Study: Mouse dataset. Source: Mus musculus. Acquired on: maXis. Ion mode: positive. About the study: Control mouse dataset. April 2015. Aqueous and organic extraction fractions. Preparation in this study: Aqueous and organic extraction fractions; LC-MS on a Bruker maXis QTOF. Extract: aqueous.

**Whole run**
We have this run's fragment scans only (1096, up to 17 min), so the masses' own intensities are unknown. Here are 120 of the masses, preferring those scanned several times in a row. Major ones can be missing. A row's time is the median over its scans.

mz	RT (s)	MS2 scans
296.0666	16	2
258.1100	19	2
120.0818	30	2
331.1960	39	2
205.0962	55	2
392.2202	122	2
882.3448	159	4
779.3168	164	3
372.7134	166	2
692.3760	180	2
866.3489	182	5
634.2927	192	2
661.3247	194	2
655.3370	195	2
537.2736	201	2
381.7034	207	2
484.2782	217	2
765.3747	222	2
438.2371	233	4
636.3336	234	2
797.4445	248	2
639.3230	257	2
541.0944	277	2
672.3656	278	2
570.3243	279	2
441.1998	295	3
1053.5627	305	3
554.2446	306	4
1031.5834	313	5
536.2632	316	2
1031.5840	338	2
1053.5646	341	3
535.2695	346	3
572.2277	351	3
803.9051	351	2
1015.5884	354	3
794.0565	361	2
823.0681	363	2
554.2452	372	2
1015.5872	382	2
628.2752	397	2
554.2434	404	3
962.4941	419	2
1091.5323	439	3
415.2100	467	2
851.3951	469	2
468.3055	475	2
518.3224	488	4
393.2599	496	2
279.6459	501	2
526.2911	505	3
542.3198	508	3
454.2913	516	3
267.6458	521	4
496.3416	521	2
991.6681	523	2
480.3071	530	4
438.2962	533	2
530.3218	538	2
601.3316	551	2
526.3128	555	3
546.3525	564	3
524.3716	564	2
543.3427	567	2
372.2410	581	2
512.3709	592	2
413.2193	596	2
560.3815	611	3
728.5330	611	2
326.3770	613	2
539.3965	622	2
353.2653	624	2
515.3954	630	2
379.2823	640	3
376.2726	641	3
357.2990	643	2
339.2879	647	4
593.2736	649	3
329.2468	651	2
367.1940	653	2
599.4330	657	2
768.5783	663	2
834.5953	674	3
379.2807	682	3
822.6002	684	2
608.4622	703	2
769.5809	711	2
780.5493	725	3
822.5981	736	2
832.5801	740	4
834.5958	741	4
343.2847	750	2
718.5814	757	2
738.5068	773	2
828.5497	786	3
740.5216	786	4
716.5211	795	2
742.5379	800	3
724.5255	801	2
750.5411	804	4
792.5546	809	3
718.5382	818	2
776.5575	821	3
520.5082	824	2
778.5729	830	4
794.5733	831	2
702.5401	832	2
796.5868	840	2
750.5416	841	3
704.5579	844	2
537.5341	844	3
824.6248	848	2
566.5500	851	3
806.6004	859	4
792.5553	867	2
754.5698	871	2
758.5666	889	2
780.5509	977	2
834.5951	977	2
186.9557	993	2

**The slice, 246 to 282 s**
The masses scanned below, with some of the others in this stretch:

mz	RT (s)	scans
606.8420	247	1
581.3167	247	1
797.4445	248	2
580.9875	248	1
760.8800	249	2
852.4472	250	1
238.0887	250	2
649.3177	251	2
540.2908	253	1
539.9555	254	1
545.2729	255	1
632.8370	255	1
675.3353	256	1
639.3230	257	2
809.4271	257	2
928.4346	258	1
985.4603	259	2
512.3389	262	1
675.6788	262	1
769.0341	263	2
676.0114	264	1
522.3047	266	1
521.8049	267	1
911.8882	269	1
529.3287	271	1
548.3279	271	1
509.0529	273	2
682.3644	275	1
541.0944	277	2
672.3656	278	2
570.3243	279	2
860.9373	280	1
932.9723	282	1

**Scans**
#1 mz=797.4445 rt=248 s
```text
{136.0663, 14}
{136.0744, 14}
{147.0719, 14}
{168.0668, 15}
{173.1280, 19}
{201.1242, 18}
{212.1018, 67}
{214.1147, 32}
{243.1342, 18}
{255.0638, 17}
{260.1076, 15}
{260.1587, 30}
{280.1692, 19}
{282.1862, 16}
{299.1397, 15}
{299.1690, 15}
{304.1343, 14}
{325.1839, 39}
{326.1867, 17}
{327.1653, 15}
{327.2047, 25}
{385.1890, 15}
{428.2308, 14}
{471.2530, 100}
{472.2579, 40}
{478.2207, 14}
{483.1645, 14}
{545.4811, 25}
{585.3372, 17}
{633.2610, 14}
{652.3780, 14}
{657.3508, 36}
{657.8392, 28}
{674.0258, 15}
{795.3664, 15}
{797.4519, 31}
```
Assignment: Tentative composition C35H61N10O11+. A better scan would help confirm this. Estimated probability 0.66.
Peak formulas, by exact mass: 797.4519: C35H61N10O11+ precursor | 282.1862: C8H24N7O4+ | 280.1692: C19H22NO+ | 260.1587: C11H22N3O4+ | 212.1018: C9H14N3O3+ | 201.1242: C12H15N3+• | 173.1280: C8H17N2O2+ | 168.0668: C11H8N2+• | 136.0744: C8H10NO+

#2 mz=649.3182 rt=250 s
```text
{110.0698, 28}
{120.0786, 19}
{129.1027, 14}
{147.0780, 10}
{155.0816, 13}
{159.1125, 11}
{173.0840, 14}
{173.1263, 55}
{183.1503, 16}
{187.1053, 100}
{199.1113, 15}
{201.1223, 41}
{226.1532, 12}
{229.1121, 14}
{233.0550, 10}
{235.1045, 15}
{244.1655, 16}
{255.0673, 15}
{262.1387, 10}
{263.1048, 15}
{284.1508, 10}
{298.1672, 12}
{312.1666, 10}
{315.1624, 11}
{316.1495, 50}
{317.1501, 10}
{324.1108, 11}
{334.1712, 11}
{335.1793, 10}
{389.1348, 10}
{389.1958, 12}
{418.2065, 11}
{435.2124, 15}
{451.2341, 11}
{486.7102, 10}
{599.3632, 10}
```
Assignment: Likely formula C30H44N6O10 ([M+H]+, ion C30H45N6O10+). Estimated probability 0.82. Likely class: Polypeptides. A better scan would help confirm this.
Ranked candidates for C30H44N6O10 [M+H]+: CC(C)CC(NC(=O)C(N)CO)C(=O)NC(CC(=O)O)C(=O)NC(Cc1ccccc1)C(=O)N1CCCC1C(=O)NC(C)C(=O)O (in silico) 0.13 | other 0.87
Peak formulas, by exact mass: 389.1348: C19H21N2O7+ | 334.1712: C12H24N5O6+ | 324.1108: C21H14N3O+ | 316.1495: C13H22N3O6+ | 298.1672: C18H22N2O2+• | 263.1048: C18H15O2+ | 262.1387: C10H20N3O5+ | 229.1121: C5H17N4O6+ | 226.1532: C11H20N3O2+ | 201.1223: C9H17N2O3+ | 199.1113: C14H15O+ | 159.1125: C7H15N2O2+ | 155.0816: C7H11N2O2+ | 147.0780: C8H9N3+• | 129.1027: C6H13N2O+ | 110.0698: C5H8N3+

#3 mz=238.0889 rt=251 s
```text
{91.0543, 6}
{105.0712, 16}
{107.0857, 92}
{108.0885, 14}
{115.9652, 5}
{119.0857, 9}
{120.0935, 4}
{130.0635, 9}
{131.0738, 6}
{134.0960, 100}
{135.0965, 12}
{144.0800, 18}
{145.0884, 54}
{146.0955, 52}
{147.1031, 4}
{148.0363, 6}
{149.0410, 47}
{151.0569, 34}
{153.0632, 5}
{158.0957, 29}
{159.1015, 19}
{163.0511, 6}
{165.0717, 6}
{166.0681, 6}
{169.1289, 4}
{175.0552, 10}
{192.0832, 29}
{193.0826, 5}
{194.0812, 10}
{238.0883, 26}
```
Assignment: Likely formula C12H15NO2S ([M+H]+, ion C12H16NO2S+). Estimated probability 0.98. Likely class: Carboxylic acids and derivatives.
Ranked candidates for C12H15NO2S [M+H]+: 2-(3,4-dimethylphenyl)-1,3-thiazolidine-4-carboxylic acid, Cc1ccc(C2NC(C(=O)O)CS2)cc1C 0.16 | 2-(3,5-dimethylphenyl)-1,3-thiazolidine-4-carboxylic acid, Cc1cc(C)cc(C2NC(C(=O)O)CS2)c1 0.16 | other 0.68
Peak formulas, by exact mass: 238.0883: C12H16NO2S+ precursor | 192.0832: C11H14NS+ loss of CH2O2 | 166.0681: C9H12NS+ loss of C3H4O2 | 165.0717: C10H13S+ loss of C2H3NO2 | 158.0957: C11H12N+ loss of CH4O2S | 151.0569: C9H11S+ loss of C3H5NO2 | 149.0410: C9H9S+ loss of C3H7NO2 | 146.0955: C10H12N+ loss of C2H4O2S | 145.0884: C10H11N+• | 144.0800: C10H10N+ loss of C2H6O2S | 134.0960: C9H12N+ | 130.0635: C9H8N+ | 119.0857: C9H11+ | 107.0857: C8H11+ | 91.0543: C7H7+

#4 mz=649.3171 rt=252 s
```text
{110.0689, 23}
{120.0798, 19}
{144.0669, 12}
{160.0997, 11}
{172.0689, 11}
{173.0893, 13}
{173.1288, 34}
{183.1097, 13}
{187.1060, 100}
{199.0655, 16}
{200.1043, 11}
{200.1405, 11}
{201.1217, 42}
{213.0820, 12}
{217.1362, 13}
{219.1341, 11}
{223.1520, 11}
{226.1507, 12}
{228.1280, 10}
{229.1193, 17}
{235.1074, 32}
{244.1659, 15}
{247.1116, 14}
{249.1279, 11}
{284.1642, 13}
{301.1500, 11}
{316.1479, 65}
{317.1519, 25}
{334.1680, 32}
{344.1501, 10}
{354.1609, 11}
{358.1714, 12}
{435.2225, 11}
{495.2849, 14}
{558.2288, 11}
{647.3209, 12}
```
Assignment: Likely formula C30H44N6O10 ([M+H]+, ion C30H45N6O10+). Estimated probability 0.82. Likely class: Polypeptides. A better scan would help confirm this.
Ranked candidates for C30H44N6O10 [M+H]+: CC(C)CC(NC(=O)C(N)CO)C(=O)NC(CC(=O)O)C(=O)NC(Cc1ccccc1)C(=O)N1CCCC1C(=O)NC(C)C(=O)O (in silico) 0.13 | other 0.87
Peak formulas, by exact mass: 354.1609: C11H24N5O8+ | 344.1501: C20H18N5O+ | 316.1479: C13H22N3O6+ | 284.1642: C18H22NO2+ | 247.1116: C18H15O+ | 235.1074: C12H15N2O3+ | 229.1193: C11H13N6+ | 228.1280: C5H18N5O5+ | 226.1507: C6H20N5O4+ | 223.1520: C10H23O5+ | 213.0820: C4H13N4O6+ | 201.1217: C9H17N2O3+ | 187.1060: C8H15N2O3+ | 183.1097: C7H13N5O+• | 173.1288: C8H17N2O2+ | 160.0997: C10H12N2+• | 144.0669: C9H8N2+• | 120.0798: C8H10N+

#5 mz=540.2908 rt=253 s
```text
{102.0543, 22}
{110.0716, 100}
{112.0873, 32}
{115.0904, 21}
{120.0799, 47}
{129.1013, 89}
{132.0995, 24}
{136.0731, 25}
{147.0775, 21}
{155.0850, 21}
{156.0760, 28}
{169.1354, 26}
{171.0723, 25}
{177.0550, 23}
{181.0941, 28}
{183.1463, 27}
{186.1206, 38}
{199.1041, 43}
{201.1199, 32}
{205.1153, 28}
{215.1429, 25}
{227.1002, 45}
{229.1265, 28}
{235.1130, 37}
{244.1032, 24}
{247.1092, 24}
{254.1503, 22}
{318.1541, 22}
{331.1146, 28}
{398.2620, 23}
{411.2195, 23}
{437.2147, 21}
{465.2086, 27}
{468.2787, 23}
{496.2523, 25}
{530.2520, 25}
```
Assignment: Small ions: 155.0850 C12H11+, 120.0799 C8H10N+, 102.0543 C4H8NO2+.

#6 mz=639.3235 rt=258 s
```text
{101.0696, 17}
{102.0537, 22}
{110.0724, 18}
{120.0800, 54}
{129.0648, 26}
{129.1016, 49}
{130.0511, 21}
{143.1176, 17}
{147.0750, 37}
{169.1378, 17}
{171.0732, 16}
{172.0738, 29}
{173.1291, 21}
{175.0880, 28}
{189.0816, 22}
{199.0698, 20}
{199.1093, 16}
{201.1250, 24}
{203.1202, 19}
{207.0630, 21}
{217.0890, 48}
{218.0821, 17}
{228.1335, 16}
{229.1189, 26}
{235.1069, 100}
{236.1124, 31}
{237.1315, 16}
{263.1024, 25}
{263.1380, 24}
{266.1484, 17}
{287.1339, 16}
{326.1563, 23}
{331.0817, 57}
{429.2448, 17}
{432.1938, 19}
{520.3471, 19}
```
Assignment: Small ions: 147.0750 C5H11N2O3+, 143.1176 C7H15N2O+, 129.0648 C5H9N2O2+, 120.0800 C8H10N+, 102.0537 C4H8NO2+, 101.0696 C4H9N2O+.

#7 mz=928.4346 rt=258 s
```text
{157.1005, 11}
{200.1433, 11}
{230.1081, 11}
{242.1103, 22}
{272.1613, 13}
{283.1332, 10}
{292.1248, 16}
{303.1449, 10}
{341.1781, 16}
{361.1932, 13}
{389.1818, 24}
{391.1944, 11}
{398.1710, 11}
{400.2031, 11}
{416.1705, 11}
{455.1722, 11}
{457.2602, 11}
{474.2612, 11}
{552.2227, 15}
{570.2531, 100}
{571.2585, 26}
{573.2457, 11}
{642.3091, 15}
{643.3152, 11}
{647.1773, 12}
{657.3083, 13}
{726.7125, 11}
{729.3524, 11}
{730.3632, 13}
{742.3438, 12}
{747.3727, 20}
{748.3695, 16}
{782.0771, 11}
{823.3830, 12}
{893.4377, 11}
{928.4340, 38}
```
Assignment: Neutral losses: C6H12O6 to 748.3695. Small ions: 157.1005 C12H13+.

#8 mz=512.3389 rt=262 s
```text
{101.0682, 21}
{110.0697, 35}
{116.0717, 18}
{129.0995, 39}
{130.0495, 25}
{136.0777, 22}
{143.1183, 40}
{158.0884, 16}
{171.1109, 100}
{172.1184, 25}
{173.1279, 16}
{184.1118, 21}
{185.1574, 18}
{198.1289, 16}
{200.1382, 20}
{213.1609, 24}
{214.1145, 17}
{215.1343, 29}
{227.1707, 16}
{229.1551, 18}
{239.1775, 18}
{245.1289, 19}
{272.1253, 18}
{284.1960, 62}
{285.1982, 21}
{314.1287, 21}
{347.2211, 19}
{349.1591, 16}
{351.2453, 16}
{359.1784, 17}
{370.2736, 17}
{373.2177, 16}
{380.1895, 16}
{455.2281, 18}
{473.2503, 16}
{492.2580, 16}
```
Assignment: Tentative composition C25H46N5O6+. A better scan would help confirm this. Estimated probability 0.50.
Peak formulas, by exact mass: 373.2177: C17H31N3O6+• | 359.1784: C14H25N5O6+• | 347.2211: C21H31O4+ | 284.1960: C14H26N3O3+ | 245.1289: C14H17N2O2+ | 239.1775: C18H23+ | 229.1551: C11H21N2O3+ | 200.1382: C9H18N3O2+ | 184.1118: C13H14N+ | 173.1279: C8H17N2O2+ | 172.1184: C6H14N5O+ | 143.1183: C7H15N2O+ | 130.0495: C5H8NO3+ | 110.0697: C5H8N3+

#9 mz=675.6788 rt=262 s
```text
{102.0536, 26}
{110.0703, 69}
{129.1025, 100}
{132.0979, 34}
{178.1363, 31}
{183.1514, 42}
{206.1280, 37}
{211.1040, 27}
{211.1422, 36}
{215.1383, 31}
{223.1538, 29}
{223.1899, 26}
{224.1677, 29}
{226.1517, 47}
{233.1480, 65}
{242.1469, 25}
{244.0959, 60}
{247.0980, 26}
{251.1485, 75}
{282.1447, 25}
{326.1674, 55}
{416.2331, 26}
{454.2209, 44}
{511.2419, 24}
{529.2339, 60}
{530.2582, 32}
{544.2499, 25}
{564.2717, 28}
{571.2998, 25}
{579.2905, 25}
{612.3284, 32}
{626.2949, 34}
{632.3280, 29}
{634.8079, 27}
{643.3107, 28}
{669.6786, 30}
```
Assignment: Small ions: 129.1025 C6H13N2O+, 110.0703 C5H8N3+, 102.0536 C4H8NO2+.

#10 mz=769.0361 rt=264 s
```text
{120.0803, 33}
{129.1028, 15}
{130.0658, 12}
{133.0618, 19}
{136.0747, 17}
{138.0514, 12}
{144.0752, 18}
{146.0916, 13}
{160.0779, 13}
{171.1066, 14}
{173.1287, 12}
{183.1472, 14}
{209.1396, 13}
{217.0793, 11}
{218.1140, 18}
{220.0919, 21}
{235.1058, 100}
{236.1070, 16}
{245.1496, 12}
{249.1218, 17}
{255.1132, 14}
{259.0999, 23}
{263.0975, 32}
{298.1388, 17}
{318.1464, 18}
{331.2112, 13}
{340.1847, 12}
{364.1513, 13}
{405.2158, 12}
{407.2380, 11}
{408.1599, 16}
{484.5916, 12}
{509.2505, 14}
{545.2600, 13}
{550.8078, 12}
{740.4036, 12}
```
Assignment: Small ions: 144.0752 C5H10N3O2+, 120.0803 C8H10N+.

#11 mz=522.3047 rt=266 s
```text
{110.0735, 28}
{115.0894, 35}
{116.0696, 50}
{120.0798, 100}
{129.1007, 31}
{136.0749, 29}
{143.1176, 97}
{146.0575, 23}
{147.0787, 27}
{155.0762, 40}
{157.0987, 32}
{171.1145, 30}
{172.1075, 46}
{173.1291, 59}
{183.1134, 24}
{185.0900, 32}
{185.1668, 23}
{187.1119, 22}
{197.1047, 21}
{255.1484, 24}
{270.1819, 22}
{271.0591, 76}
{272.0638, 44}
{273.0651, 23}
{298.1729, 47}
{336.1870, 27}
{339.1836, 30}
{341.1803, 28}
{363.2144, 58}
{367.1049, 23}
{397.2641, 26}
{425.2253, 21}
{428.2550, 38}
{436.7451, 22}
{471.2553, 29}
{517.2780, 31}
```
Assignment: Small ions: 143.1176 C7H15N2O+, 120.0798 C8H10N+, 116.0696 C5H10NO2+.

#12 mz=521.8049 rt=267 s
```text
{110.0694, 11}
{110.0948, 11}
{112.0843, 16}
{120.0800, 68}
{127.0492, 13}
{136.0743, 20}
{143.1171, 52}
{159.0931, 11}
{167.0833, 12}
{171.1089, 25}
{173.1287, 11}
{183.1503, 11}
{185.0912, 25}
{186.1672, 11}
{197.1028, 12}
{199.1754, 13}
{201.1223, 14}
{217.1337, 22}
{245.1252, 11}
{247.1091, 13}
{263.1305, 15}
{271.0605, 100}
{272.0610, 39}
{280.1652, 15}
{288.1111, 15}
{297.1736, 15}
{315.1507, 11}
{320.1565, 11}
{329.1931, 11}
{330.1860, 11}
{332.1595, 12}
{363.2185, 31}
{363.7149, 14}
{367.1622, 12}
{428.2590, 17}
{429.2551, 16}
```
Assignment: Small ions: 127.0492 C5H7N2O2+, 120.0800 C8H10N+.

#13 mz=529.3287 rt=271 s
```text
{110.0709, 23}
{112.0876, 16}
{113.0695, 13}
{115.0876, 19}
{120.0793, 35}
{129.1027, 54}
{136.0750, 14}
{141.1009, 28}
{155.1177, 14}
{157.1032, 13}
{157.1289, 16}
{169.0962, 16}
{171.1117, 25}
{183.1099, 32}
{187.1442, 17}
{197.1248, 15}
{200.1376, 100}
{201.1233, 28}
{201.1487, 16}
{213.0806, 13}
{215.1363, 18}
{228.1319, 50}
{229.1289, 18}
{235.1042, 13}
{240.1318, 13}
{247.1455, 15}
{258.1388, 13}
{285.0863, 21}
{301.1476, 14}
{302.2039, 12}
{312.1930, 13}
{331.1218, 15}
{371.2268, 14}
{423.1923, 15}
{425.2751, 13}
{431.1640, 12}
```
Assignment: Small ions: 155.1177 C8H15N2O+, 129.1027 C6H13N2O+.

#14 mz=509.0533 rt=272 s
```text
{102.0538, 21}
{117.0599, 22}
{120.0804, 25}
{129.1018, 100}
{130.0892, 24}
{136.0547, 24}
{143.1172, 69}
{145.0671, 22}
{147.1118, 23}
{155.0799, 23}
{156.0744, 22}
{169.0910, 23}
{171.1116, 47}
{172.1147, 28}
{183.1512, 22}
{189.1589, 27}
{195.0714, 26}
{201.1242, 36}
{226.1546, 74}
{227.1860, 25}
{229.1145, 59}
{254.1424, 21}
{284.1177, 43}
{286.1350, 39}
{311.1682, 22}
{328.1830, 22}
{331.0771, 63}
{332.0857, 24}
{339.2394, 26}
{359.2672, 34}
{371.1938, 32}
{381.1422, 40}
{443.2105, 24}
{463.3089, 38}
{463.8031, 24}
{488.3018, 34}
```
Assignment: Small ions: 147.1118 C6H15N2O2+, 120.0804 C8H10N+, 102.0538 C4H8NO2+.

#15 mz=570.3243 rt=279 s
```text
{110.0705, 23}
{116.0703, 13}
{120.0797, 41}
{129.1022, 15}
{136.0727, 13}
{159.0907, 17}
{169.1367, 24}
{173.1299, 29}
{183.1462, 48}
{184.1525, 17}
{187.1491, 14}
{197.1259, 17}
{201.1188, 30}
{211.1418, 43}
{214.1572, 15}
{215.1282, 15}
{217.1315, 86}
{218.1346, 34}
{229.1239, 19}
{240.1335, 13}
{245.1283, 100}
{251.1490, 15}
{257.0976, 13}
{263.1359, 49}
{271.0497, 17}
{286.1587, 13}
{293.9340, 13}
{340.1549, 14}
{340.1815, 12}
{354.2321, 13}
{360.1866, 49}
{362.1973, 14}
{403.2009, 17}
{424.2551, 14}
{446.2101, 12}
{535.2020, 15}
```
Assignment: Small ions: 159.0907 C10H11N2+, 129.1022 C6H13N2O+, 120.0797 C8H10N+, 116.0703 C5H10NO2+.

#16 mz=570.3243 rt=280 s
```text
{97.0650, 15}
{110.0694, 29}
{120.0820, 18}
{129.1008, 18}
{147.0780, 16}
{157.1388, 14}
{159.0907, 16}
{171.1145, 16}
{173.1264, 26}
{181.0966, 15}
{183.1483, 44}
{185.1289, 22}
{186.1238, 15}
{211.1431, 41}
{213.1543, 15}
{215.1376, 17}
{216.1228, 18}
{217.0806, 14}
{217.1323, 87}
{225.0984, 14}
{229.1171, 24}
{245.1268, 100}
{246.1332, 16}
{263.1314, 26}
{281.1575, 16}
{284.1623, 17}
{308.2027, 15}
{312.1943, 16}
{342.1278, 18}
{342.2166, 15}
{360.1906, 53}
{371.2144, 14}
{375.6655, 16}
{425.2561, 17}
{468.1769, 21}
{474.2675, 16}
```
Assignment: Small ions: 159.0907 C10H11N2+, 97.0650 C6H9O+.

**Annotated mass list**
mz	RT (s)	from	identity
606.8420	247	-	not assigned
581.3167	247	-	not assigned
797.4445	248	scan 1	tentatively C35H61N10O11+
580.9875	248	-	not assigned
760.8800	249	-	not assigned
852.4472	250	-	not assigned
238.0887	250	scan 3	probably C12H15NO2S [M+H]+
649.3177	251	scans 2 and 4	probably C30H44N6O10 [M+H]+
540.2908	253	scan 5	not assigned
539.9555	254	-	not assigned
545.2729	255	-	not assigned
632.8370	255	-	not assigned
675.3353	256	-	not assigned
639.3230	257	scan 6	not assigned
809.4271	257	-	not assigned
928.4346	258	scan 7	not assigned
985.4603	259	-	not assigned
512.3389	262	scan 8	tentatively C25H46N5O6+
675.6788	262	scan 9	not assigned
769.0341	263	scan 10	not assigned
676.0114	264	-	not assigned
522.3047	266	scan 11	not assigned
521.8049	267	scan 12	not assigned
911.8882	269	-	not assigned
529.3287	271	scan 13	not assigned
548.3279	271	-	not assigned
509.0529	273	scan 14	not assigned
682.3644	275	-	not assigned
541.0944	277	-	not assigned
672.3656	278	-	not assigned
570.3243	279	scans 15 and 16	not assigned
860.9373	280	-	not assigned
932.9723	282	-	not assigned